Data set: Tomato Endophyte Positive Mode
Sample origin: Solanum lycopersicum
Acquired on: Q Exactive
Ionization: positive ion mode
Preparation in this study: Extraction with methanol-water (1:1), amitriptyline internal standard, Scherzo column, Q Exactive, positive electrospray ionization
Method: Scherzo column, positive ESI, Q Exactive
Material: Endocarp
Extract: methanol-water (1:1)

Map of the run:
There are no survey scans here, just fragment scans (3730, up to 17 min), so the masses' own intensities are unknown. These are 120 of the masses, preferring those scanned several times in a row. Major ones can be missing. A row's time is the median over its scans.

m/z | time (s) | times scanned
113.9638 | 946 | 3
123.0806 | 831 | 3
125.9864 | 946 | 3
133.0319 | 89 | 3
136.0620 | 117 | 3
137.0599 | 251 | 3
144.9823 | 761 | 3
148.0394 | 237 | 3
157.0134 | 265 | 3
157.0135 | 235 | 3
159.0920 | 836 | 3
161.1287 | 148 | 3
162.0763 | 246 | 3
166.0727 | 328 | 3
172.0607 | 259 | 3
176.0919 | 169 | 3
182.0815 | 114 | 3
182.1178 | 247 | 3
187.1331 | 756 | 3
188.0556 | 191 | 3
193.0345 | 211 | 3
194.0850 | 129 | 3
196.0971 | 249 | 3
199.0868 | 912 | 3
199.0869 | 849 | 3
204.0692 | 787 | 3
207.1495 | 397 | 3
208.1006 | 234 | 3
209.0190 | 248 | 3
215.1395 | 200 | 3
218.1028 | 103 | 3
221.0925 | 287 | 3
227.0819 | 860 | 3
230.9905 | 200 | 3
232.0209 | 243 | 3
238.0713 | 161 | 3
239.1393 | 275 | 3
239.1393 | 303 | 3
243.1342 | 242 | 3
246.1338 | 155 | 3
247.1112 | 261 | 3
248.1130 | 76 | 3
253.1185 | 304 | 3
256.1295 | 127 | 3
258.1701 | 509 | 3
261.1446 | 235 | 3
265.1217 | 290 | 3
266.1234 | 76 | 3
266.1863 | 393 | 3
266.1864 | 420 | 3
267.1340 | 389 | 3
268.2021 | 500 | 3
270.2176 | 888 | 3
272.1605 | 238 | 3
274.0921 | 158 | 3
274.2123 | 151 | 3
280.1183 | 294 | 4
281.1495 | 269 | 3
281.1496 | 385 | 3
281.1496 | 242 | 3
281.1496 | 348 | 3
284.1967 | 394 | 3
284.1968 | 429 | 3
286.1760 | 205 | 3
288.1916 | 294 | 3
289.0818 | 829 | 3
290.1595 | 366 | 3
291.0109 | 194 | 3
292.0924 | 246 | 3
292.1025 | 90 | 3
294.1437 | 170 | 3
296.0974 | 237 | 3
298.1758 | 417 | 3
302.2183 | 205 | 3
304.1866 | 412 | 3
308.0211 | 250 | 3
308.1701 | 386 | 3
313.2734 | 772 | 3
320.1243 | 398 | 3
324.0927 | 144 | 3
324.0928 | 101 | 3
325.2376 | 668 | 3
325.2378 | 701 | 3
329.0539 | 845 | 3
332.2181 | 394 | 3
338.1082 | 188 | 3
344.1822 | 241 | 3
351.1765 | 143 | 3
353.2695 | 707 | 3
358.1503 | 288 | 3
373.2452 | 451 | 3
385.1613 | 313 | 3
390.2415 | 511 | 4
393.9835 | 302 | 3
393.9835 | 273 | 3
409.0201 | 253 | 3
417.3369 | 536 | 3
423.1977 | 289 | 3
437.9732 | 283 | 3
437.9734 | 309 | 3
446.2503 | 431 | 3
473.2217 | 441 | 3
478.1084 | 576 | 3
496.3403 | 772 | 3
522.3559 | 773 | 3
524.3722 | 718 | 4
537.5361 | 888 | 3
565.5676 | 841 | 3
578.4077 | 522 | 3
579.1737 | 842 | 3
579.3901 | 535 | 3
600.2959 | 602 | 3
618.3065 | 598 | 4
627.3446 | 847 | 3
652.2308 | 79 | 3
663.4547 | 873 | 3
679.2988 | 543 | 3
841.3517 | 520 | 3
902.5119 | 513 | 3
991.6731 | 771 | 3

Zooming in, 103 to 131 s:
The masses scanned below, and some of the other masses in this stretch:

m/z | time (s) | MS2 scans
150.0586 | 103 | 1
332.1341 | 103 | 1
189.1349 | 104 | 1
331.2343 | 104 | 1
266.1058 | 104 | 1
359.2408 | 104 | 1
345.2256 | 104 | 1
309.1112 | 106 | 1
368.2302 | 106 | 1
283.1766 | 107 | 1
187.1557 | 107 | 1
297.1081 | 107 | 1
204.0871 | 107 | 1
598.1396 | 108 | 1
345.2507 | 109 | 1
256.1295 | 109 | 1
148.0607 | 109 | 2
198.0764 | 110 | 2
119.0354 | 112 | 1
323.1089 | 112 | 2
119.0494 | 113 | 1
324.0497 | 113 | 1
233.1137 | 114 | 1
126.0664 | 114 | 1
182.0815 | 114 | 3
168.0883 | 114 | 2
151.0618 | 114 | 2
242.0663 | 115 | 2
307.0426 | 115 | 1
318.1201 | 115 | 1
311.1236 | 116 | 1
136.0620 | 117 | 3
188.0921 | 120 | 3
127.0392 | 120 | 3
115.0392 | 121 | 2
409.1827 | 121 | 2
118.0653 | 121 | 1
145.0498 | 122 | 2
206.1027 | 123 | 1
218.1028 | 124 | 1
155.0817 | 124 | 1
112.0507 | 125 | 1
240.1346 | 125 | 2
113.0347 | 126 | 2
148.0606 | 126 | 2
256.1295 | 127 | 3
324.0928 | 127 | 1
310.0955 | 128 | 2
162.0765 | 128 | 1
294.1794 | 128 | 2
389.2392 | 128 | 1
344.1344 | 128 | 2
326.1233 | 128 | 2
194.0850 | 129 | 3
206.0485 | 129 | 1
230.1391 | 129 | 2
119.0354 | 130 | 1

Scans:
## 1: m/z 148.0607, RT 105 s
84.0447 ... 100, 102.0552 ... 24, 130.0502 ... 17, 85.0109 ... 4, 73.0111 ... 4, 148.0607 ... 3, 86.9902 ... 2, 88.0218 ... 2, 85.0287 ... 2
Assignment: glutamic acid, C5H9NO4, [M+H]+, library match (level 2). SMILES NC(CCC(=O)O)C(=O)O. Compound class: Carboxylic acids and derivatives.
Annotated peaks: 84.0447: C4H6NO+ (CH2O2 + H2O lost); 85.0287: C4H5O2+ (CH5NO2 lost); 102.0552: C4H8NO2+ (CH2O2 lost); 130.0502: C5H8NO3+ (H2O lost); 148.0607: precursor

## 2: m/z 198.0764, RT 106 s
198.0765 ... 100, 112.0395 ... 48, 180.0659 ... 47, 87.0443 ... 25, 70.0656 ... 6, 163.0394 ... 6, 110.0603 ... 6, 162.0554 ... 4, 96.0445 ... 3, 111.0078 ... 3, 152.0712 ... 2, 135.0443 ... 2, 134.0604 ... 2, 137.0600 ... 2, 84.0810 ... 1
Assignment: Ion C9H12NO4+, likely [M+H]+ of C9H11NO4; structure open. (p = 0.82).
Annotated peaks: 70.0656: C4H8N+; 87.0443: C4H7O2+; 96.0445: C5H6NO+; 110.0603: C6H8NO+ (C3H4O3 lost); 111.0078: C5H3O3+ (C4H9NO lost); 112.0395: C5H6NO2+ (C4H6O2 lost); 152.0712: C8H10NO2+ (CH2O2 lost); 162.0554: C9H8NO2+ (2 H2O lost); 163.0394: C9H7O3+ (H2O + NH3 lost); 180.0659: C9H10NO3+ (H2O lost); 198.0765: precursor

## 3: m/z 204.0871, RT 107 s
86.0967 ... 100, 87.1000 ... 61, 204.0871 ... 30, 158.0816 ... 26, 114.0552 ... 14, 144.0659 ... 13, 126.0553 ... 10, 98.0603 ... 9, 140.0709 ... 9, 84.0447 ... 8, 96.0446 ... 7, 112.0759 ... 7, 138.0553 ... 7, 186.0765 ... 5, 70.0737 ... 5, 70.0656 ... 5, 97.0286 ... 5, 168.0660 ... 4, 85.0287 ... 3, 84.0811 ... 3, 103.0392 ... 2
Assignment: The ion is C8H14NO5+. (p = 1.00).
Annotated peaks: 70.0656: C4H8N+; 84.0447: C4H6NO+; 86.0967: C5H12N+; 96.0446: C5H6NO+; 97.0286: C5H5O2+; 98.0603: C5H8NO+; 112.0759: C6H10NO+ (C2H4O4 lost); 114.0552: C5H8NO2+ (C3H6O3 lost); 126.0553: C6H8NO2+ (C2H6O3 lost); 138.0553: C7H8NO2+; 140.0709: C7H10NO2+ (CH2O2 + H2O lost); 144.0659: C6H10NO3+ (C2H4O2 lost); 158.0816: C7H12NO3+ (CH2O2 lost); 186.0765: C8H12NO4+ (H2O lost); 204.0871: precursor
Possible structures (probability): CN(C=O)C1C(O)OC(CO)C(O)C1O as [M+H-H2O]+ (14%); CC1=NC2C(O1)OC(CO)C(O)C2O as [M+H]+ (4%); other (82%)

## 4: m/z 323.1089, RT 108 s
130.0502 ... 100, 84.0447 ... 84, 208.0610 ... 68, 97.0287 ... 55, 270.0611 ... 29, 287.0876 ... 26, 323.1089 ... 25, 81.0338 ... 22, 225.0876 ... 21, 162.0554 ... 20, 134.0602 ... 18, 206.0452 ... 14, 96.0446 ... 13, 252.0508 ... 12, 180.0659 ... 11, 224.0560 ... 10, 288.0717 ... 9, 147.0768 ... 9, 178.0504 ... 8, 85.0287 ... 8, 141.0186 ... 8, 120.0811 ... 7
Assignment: Ion C11H19N2O9+, likely [M+H]+ of C11H18N2O9; structure open. (p = 0.95). Likely class: Carboxylic acids and derivatives.
Annotated peaks: 81.0338: C5H5O+; 84.0447: C4H6NO+; 85.0287: C4H5O2+; 96.0446: C5H6NO+; 97.0287: C5H5O2+; 120.0811: C8H10N+; 130.0502: C5H8NO3+; 134.0602: C8H8NO+; 141.0186: C6H5O4+; 147.0768: C5H11N2O3+; 162.0554: C9H8NO2+; 178.0504: C9H8NO3+; 180.0659: C9H10NO3+; 206.0452: C10H8NO4+; 208.0610: C10H10NO4+; 224.0560: C10H10NO5+; 225.0876: C10H13N2O4+; 252.0508: C11H10NO6+; 270.0611: C11H12NO7+ (2 H2O + NH3 lost); 287.0876: C11H15N2O7+ (2 H2O lost); 288.0717: C11H14NO8+ (H2O + NH3 lost); 323.1089: precursor

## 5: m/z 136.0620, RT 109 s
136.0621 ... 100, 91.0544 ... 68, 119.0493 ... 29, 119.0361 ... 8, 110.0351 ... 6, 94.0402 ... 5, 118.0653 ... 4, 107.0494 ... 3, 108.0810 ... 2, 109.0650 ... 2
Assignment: The ion is C5H6N5+.

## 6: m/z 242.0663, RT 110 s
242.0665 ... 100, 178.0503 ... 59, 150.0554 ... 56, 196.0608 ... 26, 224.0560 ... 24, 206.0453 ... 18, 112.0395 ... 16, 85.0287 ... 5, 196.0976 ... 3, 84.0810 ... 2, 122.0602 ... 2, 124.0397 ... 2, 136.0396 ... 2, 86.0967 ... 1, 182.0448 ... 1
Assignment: Ion C10H12NO6+, likely [M+H]+ of C10H11NO6; structure open. (p = 0.89). Likely class: Carboxylic acids and derivatives.
Annotated peaks: 85.0287: C4H5O2+; 112.0395: C5H6NO2+; 150.0554: C8H8NO2+ (C2H4O4 lost); 178.0503: C9H8NO3+ (CH2O2 + H2O lost); 196.0608: C9H10NO4+ (CH2O2 lost); 206.0453: C10H8NO4+ (2 H2O lost); 224.0560: C10H10NO5+ (H2O lost); 242.0665: precursor
Possible structures for C10H11NO6 [M+H]+ (probability): 2-(3-methyl-2,5-dioxopyrrol-1-yl)pentanedioic acid, CC1=CC(=O)N(C(CCC(=O)O)C(=O)O)C1=O (42%); 2-(4-methyl-2,5-dioxopyrrol-3-yl)pentanedioic acid, CC1=C(C(CCC(=O)O)C(=O)O)C(=O)NC1=O (4%); other (54%)

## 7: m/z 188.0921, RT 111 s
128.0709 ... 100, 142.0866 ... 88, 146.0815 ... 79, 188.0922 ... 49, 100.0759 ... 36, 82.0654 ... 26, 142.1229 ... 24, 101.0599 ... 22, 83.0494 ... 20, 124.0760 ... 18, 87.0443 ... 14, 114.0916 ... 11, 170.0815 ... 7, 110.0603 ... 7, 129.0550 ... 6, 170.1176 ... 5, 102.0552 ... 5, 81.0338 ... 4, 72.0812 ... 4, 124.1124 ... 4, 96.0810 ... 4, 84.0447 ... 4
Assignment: The ion is C8H14NO4+. (p = 0.99).
Annotated peaks: 72.0812: C4H10N+; 81.0338: C5H5O+; 82.0654: C5H8N+; 83.0494: C5H7O+; 87.0443: C4H7O2+; 96.0810: C6H10N+ (C2H4O4 lost); 100.0759: C5H10NO+ (C3H4O3 lost); 101.0599: C5H9O2+ (C3H5NO2 lost); 102.0552: C4H8NO2+ (C4H6O2 lost); 110.0603: C6H8NO+ (C2H6O3 lost); 114.0916: C6H12NO+ (C2H2O3 lost); 124.0760: C7H10NO+ (CH2O2 + H2O lost); 128.0709: C6H10NO2+ (C2H4O2 lost); 129.0550: C6H9O3+ (C2H5NO lost); 142.0866: C7H12NO2+ (CH2O2 lost); 146.0815: C6H12NO3+ (C2H2O lost); 170.0815: C8H12NO3+ (H2O lost); 188.0922: precursor

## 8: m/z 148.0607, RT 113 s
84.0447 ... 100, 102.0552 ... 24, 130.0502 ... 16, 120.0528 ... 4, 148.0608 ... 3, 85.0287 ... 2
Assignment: Level 2: glutamic acid | C5H9NO4 | [M+H]+ | C(=O)(O)C(N)CCC(=O)O. Compound class: Organic acids and derivatives / Carboxylic acids and derivatives.
Annotated peaks: 84.0447: C4H6NO+ (CH2O2 + H2O lost); 85.0287: C4H5O2+ (CH5NO2 lost); 102.0552: C4H8NO2+ (CH2O2 lost); 130.0502: C5H8NO3+ (H2O lost); 148.0608: precursor

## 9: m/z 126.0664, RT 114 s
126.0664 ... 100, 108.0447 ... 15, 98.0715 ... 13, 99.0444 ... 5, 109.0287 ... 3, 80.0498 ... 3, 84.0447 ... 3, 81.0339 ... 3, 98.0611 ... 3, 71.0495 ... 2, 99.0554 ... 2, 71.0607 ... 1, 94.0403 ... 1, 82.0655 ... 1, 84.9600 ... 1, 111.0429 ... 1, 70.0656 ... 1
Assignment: Ion C5H8N3O+, likely [M+H]+ of C5H7N3O; structure open.

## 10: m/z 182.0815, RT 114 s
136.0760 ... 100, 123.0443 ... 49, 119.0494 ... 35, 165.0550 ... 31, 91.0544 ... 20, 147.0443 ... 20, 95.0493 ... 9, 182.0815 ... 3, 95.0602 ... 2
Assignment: Putatively Tyrosine (C9H11NO3, [M+H]+): NC(Cc1ccc(O)cc1)C(=O)O. (Organic acids and derivatives / Carboxylic acids and derivatives).
Annotated peaks: 91.0544: C7H7+ (C2H5NO3 lost); 95.0493: C6H7O+ (C3H5NO2 lost); 119.0494: C8H7O+ (CH5NO2 lost); 123.0443: C7H7O2+ (C2H5NO lost); 136.0760: C8H10NO+ (CH2O2 lost); 147.0443: C9H7O2+ (H2O + NH3 lost); 165.0550: C9H9O3+ (NH3 lost); 182.0815: precursor

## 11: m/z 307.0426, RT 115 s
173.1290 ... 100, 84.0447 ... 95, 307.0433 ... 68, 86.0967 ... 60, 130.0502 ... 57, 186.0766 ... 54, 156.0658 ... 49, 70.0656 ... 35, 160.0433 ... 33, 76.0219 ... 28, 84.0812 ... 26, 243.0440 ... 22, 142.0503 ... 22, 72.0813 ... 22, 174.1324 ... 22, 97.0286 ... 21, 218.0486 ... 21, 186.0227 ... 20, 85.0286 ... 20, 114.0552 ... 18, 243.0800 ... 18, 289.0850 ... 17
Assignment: Low-mass fragments fit 156.0658 C7H10NO3+, 142.0503 C6H8NO3+, 130.0502 C5H8NO3+, 114.0552 C5H8NO2+, 97.0286 C5H5O2+, 86.0967 C5H12N+, 85.0286 C4H5O2+, 84.0812 C5H10N+, 84.0447 C4H6NO+, 72.0813 C4H10N+, 70.0656 C4H8N+. Often a marker: 86.0967 (leucine or isoleucine immonium), 84.0812 (lysine or pipecolate immonium), 84.0447 (glutamate or glutamine fragment); isomers are possible.

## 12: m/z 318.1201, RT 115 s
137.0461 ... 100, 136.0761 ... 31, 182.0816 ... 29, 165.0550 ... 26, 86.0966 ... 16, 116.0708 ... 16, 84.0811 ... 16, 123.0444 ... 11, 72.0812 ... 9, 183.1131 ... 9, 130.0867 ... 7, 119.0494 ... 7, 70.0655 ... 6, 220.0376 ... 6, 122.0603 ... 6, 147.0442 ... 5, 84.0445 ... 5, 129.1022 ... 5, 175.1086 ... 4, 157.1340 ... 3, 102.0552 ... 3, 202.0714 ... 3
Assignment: Low-mass fragments fit 137.0461 C5H5N4O+, 136.0761 C8H10NO+, 130.0867 C6H12NO2+, 123.0444 C7H7O2+, 122.0603 C7H8NO+, 116.0708 C5H10NO2+, 86.0966 C5H12N+, 84.0811 C5H10N+, 84.0445 C4H6NO+, 72.0812 C4H10N+, 70.0655 C4H8N+. Often a marker: 136.0761 (tyrosine immonium), 86.0966 (leucine or isoleucine immonium), 84.0811 (lysine or pipecolate immonium); isomers are possible. Tentative formulas, best first: C14H16N5O4+, score 0.50; C14H24NO3S2+, score 0.10.

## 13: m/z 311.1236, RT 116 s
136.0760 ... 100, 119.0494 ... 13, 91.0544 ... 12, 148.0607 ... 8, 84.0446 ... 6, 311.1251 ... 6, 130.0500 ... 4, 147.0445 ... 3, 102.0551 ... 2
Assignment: [M+H]+ of C14H18N2O6; probably tyrosylglutamic acid, NC(Cc1ccc(O)cc1)C(=O)NC(CCC(=O)O)C(=O)O or a near isomer. (p = 0.77). Likely class: Carboxylic acids and derivatives.
Annotated peaks: 84.0446: C4H6NO+; 91.0544: C7H7+; 119.0494: C8H7O+; 136.0760: C8H10NO+; 148.0607: C5H10NO4+; 311.1251: precursor

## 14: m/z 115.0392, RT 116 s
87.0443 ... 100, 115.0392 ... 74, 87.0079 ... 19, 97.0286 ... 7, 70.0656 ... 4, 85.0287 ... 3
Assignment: The ion is C5H7O3+. (p = 1.00).
Annotated peaks: 87.0079: C3H3O3+ (C2H4 lost); 87.0443: C4H7O2+ (CO lost); 97.0286: C5H5O2+ (H2O lost); 115.0392: precursor

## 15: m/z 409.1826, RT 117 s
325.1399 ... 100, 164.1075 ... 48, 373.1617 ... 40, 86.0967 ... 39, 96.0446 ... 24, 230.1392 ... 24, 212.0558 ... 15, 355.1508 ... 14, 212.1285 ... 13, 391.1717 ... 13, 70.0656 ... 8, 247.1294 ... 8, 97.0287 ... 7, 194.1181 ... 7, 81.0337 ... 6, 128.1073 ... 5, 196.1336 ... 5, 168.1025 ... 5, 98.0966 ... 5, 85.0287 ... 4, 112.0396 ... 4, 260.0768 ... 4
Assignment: Ion C16H29N2O10+, likely [M+H]+ of C16H28N2O10; structure open. (p = 0.97). Likely class: Carboxylic acids and derivatives.
Annotated peaks: 70.0656: C4H8N+; 81.0337: C5H5O+; 86.0967: C5H12N+; 96.0446: C5H6NO+; 97.0287: C5H5O2+; 98.0966: C6H12N+; 128.1073: C7H14NO+; 164.1075: C10H14NO+; 168.1025: C9H14NO2+; 194.1181: C11H16NO2+; 196.1336: C11H18NO2+; 212.0558: C9H10NO5+; 212.1285: C11H18NO3+; 230.1392: C11H20NO4+; 247.1294: C10H19N2O5+; 325.1399: C15H21N2O6+; 355.1508: C16H23N2O7+ (3 H2O lost); 373.1617: C16H25N2O8+ (2 H2O lost); 391.1717: C16H27N2O9+ (H2O lost)
Possible structures for C16H28N2O10 [M+H]+ (probability): N-(1-deoxyfructos-1-yl)-isoleucyl-aspartate, CCC(C)C(NCC1(O)OCC(O)C(O)C1O)C(=O)NC(CC(=O)O)C(=O)O (24%); CC(C)CC(NCC(=O)C(O)C(O)C(O)CO)C(=O)NC(CC(=O)O)C(=O)O (in silico) (4%); other (72%)

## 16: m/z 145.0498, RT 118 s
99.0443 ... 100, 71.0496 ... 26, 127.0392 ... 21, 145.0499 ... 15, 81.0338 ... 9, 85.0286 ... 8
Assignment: The ion is C6H9O4+. (p = 1.00).
Annotated peaks: 71.0496: C4H7O+ (C2H2O3 lost); 81.0338: C5H5O+ (CH2O2 + H2O lost); 85.0286: C4H5O2+ (C2H4O2 lost); 99.0443: C5H7O2+ (CH2O2 lost); 127.0392: C6H7O3+ (H2O lost); 145.0499: precursor

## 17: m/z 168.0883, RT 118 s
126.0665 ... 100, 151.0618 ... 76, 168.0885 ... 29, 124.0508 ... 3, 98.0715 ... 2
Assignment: Ion C6H10N5O+, likely [M+H]+ of C6H9N5O; structure open. (p = 0.99). Likely class: Diazines.
Annotated peaks: 126.0665: C5H8N3O+ (CH2N2 lost); 151.0618: C6H7N4O+ (NH3 lost); 168.0885: precursor

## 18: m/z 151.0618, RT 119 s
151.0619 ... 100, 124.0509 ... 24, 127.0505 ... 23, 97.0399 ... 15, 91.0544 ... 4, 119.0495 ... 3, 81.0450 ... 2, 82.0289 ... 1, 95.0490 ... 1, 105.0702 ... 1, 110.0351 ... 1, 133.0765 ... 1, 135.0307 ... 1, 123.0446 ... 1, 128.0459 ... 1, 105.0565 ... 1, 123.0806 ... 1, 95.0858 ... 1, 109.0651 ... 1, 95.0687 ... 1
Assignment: Elutes with scan 17, and together they fit one molecule, C6H9N5O, as [M+H]+ there and [M+H-NH3]+ here. That would make the ion C6H7N4O+.
Annotated peaks: 81.0450: C4H5N2+ (C2H2N2O lost); 82.0289: C4H4NO+ (C2H3N3 lost); 97.0399: C4H5N2O+ (C2H2N2 lost); 124.0509: C5H6N3O+ (HCN lost); 151.0619: precursor

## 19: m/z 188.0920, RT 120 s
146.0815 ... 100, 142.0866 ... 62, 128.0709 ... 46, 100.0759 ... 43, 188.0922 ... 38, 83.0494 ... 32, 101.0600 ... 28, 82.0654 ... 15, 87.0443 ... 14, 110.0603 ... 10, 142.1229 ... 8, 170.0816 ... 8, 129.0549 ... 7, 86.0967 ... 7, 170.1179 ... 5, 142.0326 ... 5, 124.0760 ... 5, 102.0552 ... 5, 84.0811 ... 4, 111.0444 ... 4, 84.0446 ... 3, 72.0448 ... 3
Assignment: The ion is C8H14NO4+. (p = 0.99).
Annotated peaks: 82.0654: C5H8N+; 83.0494: C5H7O+; 86.0967: C5H12N+; 87.0443: C4H7O2+; 100.0759: C5H10NO+ (C3H4O3 lost); 101.0600: C5H9O2+ (C3H5NO2 lost); 102.0552: C4H8NO2+ (C4H6O2 lost); 110.0603: C6H8NO+ (C2H6O3 lost); 124.0760: C7H10NO+ (CH2O2 + H2O lost); 128.0709: C6H10NO2+ (C2H4O2 lost); 129.0549: C6H9O3+ (C2H5NO lost); 142.0866: C7H12NO2+ (CH2O2 lost); 146.0815: C6H12NO3+ (C2H2O lost); 170.0816: C8H12NO3+ (H2O lost); 188.0922: precursor

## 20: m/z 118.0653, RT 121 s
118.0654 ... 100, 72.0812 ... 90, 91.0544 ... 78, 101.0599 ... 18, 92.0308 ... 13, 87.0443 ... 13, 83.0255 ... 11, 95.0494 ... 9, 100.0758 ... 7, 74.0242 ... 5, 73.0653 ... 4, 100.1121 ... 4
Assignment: The ion is C8H8N+. A better scan would help confirm this.

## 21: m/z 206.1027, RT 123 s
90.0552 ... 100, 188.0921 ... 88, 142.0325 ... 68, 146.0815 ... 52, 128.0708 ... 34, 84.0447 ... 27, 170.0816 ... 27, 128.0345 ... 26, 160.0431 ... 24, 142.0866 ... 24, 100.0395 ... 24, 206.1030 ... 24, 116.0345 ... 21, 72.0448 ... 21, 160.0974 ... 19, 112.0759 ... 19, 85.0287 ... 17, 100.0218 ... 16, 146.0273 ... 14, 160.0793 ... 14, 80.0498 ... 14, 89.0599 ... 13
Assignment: Ion C8H16NO5+, likely [M+H]+ of C8H15NO5; structure open. (p = 0.97).
Annotated peaks: 72.0448: C3H6NO+; 80.0498: C5H6N+; 84.0447: C4H6NO+; 85.0287: C4H5O2+; 89.0599: C4H9O2+; 90.0552: C3H8NO2+; 100.0395: C4H6NO2+; 112.0759: C6H10NO+ (C2H6O4 lost); 116.0345: C4H6NO3+ (C4H10O2 lost); 128.0345: C5H6NO3+; 128.0708: C6H10NO2+ (C2H6O3 lost); 142.0866: C7H12NO2+ (CH2O2 + H2O lost); 146.0815: C6H12NO3+ (C2H4O2 lost); 160.0974: C7H14NO3+ (CH2O2 lost); 170.0816: C8H12NO3+ (2 H2O lost); 188.0921: C8H14NO4+ (H2O lost); 206.1030: precursor
Possible structures for C8H15NO5 [M+H]+ (probability): 3-[(2,3-dihydroxy-3-methylbutanoyl)amino]propanoic acid, CC(C)(O)C(O)C(=O)NCCC(=O)O (23%); other (77%)

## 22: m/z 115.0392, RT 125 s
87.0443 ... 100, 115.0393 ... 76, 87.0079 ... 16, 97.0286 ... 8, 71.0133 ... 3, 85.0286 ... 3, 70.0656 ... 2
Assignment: The ion is C5H7O3+. (p = 1.00).
Annotated peaks: 87.0079: C3H3O3+ (C2H4 lost); 87.0443: C4H7O2+ (CO lost); 97.0286: C5H5O2+ (H2O lost); 115.0393: precursor

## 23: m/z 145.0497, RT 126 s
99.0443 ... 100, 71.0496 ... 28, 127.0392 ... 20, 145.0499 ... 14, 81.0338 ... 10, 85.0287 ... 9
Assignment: The ion is C6H9O4+. (p = 1.00).
Annotated peaks: 71.0496: C4H7O+ (C2H2O3 lost); 81.0338: C5H5O+ (CH2O2 + H2O lost); 85.0287: C4H5O2+ (C2H4O2 lost); 99.0443: C5H7O2+ (CH2O2 lost); 127.0392: C6H7O3+ (H2O lost); 145.0499: precursor

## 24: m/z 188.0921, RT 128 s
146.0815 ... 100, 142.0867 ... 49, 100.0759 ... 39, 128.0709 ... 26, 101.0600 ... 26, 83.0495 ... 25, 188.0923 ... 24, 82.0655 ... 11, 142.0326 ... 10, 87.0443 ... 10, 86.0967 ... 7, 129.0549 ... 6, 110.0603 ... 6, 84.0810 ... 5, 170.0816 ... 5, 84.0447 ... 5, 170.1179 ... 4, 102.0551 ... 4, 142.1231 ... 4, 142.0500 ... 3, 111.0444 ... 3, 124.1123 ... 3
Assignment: The ion is C8H14NO4+. (p = 0.99).
Annotated peaks: 82.0655: C5H8N+; 83.0495: C5H7O+; 84.0447: C4H6NO+; 84.0810: C5H10N+; 86.0967: C5H12N+; 87.0443: C4H7O2+; 100.0759: C5H10NO+ (C3H4O3 lost); 101.0600: C5H9O2+ (C3H5NO2 lost); 102.0551: C4H8NO2+ (C4H6O2 lost); 110.0603: C6H8NO+ (C2H6O3 lost); 128.0709: C6H10NO2+ (C2H4O2 lost); 129.0549: C6H9O3+ (C2H5NO lost); 142.0867: C7H12NO2+ (CH2O2 lost); 146.0815: C6H12NO3+ (C2H2O lost); 170.0816: C8H12NO3+ (H2O lost); 188.0923: precursor

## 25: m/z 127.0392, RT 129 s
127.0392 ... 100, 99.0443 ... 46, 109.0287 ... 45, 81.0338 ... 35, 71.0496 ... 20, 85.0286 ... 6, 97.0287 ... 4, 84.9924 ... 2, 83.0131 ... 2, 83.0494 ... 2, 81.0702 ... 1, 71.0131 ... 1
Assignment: The ion is C6H7O3+. (p = 1.00).
Annotated peaks: 71.0496: C4H7O+ (C2O2 lost); 81.0338: C5H5O+ (CH2O2 lost); 83.0131: C4H3O2+ (C2H4O lost); 83.0494: C5H7O+ (CO2 lost); 84.9924: C3HO3+ (C3H6 lost); 85.0286: C4H5O2+ (C2H2O lost); 97.0287: C5H5O2+ (CH2O lost); 99.0443: C5H7O2+ (CO lost); 109.0287: C6H5O2+ (H2O lost); 127.0392: precursor

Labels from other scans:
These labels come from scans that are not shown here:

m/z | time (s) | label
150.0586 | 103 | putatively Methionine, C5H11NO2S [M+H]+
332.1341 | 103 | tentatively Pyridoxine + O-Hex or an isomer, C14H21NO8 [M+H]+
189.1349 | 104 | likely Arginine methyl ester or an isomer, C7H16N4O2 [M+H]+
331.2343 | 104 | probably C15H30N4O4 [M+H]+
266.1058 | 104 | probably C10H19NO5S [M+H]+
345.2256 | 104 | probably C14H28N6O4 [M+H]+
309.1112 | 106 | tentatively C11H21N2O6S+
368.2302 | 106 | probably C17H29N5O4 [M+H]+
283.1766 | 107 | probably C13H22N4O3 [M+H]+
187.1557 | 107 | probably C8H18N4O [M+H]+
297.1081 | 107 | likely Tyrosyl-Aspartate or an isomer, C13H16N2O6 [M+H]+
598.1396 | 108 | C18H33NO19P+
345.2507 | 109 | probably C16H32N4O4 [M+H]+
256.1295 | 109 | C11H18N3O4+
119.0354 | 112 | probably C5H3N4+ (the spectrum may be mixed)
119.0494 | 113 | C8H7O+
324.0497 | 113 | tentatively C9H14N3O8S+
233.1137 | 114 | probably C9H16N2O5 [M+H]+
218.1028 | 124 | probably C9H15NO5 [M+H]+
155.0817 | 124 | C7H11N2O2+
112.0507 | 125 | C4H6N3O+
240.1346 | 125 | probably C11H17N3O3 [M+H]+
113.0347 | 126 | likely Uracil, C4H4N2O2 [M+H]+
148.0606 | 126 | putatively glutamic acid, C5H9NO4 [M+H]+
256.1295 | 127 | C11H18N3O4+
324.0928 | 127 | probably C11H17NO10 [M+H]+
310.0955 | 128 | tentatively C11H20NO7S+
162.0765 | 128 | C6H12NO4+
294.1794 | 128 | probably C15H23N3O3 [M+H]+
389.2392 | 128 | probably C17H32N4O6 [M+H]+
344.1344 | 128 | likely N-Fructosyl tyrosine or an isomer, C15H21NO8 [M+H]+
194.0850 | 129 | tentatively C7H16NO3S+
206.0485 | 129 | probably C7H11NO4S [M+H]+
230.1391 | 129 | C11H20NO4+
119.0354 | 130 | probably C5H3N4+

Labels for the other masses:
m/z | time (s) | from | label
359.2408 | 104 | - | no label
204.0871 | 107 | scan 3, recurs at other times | C8H14NO5+ (perhaps background, or a peak's tail)
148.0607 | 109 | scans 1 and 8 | putatively glutamic acid, C5H9NO4 [M+H]+
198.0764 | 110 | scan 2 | probably C9H11NO4 [M+H]+
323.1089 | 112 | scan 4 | probably C11H18N2O9 [M+H]+
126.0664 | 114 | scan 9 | probably C5H7N3O [M+H]+
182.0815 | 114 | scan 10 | putatively Tyrosine, C9H11NO3 [M+H]+
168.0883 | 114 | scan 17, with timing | probably [M+NH4]+ of the molecule that gives 151.0618 (C6H6N4O)
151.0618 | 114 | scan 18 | probably C6H6N4O [M+H]+
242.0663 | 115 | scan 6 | probably C10H11NO6 [M+H]+
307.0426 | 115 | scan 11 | no label
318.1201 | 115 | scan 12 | no label
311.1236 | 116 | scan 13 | likely tyrosylglutamic acid or an isomer, C14H18N2O6 [M+H]+
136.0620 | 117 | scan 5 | probably C5H6N5+
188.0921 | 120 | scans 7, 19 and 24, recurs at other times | C8H14NO4+ (perhaps background, or a peak's tail)
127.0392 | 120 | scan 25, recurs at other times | C6H7O3+ (perhaps background, or a peak's tail)
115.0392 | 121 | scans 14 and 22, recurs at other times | C5H7O3+ (perhaps background, or a peak's tail)
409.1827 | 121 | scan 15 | probably C16H28N2O10 [M+H]+
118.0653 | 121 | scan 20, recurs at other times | probably C8H8N+ (perhaps background, or a peak's tail)
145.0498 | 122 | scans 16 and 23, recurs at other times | C6H9O4+ (perhaps background, or a peak's tail)
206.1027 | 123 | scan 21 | probably C8H15NO5 [M+H]+
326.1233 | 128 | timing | probably [M+H-H2O]+ of the molecule that gives 344.1344 (likely N-Fructosyl tyrosine or an isomer)

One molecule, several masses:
- At 114 s, 2 masses probably come from one molecule, C6H6N4O: 151.0618 [M+H]+ and 168.0883 [M+NH4]+.
- At 128 s, 2 masses probably come from one molecule, likely N-Fructosyl tyrosine or an isomer (C15H21NO8): 344.1344 [M+H]+ and 326.1233 [M+H-H2O]+.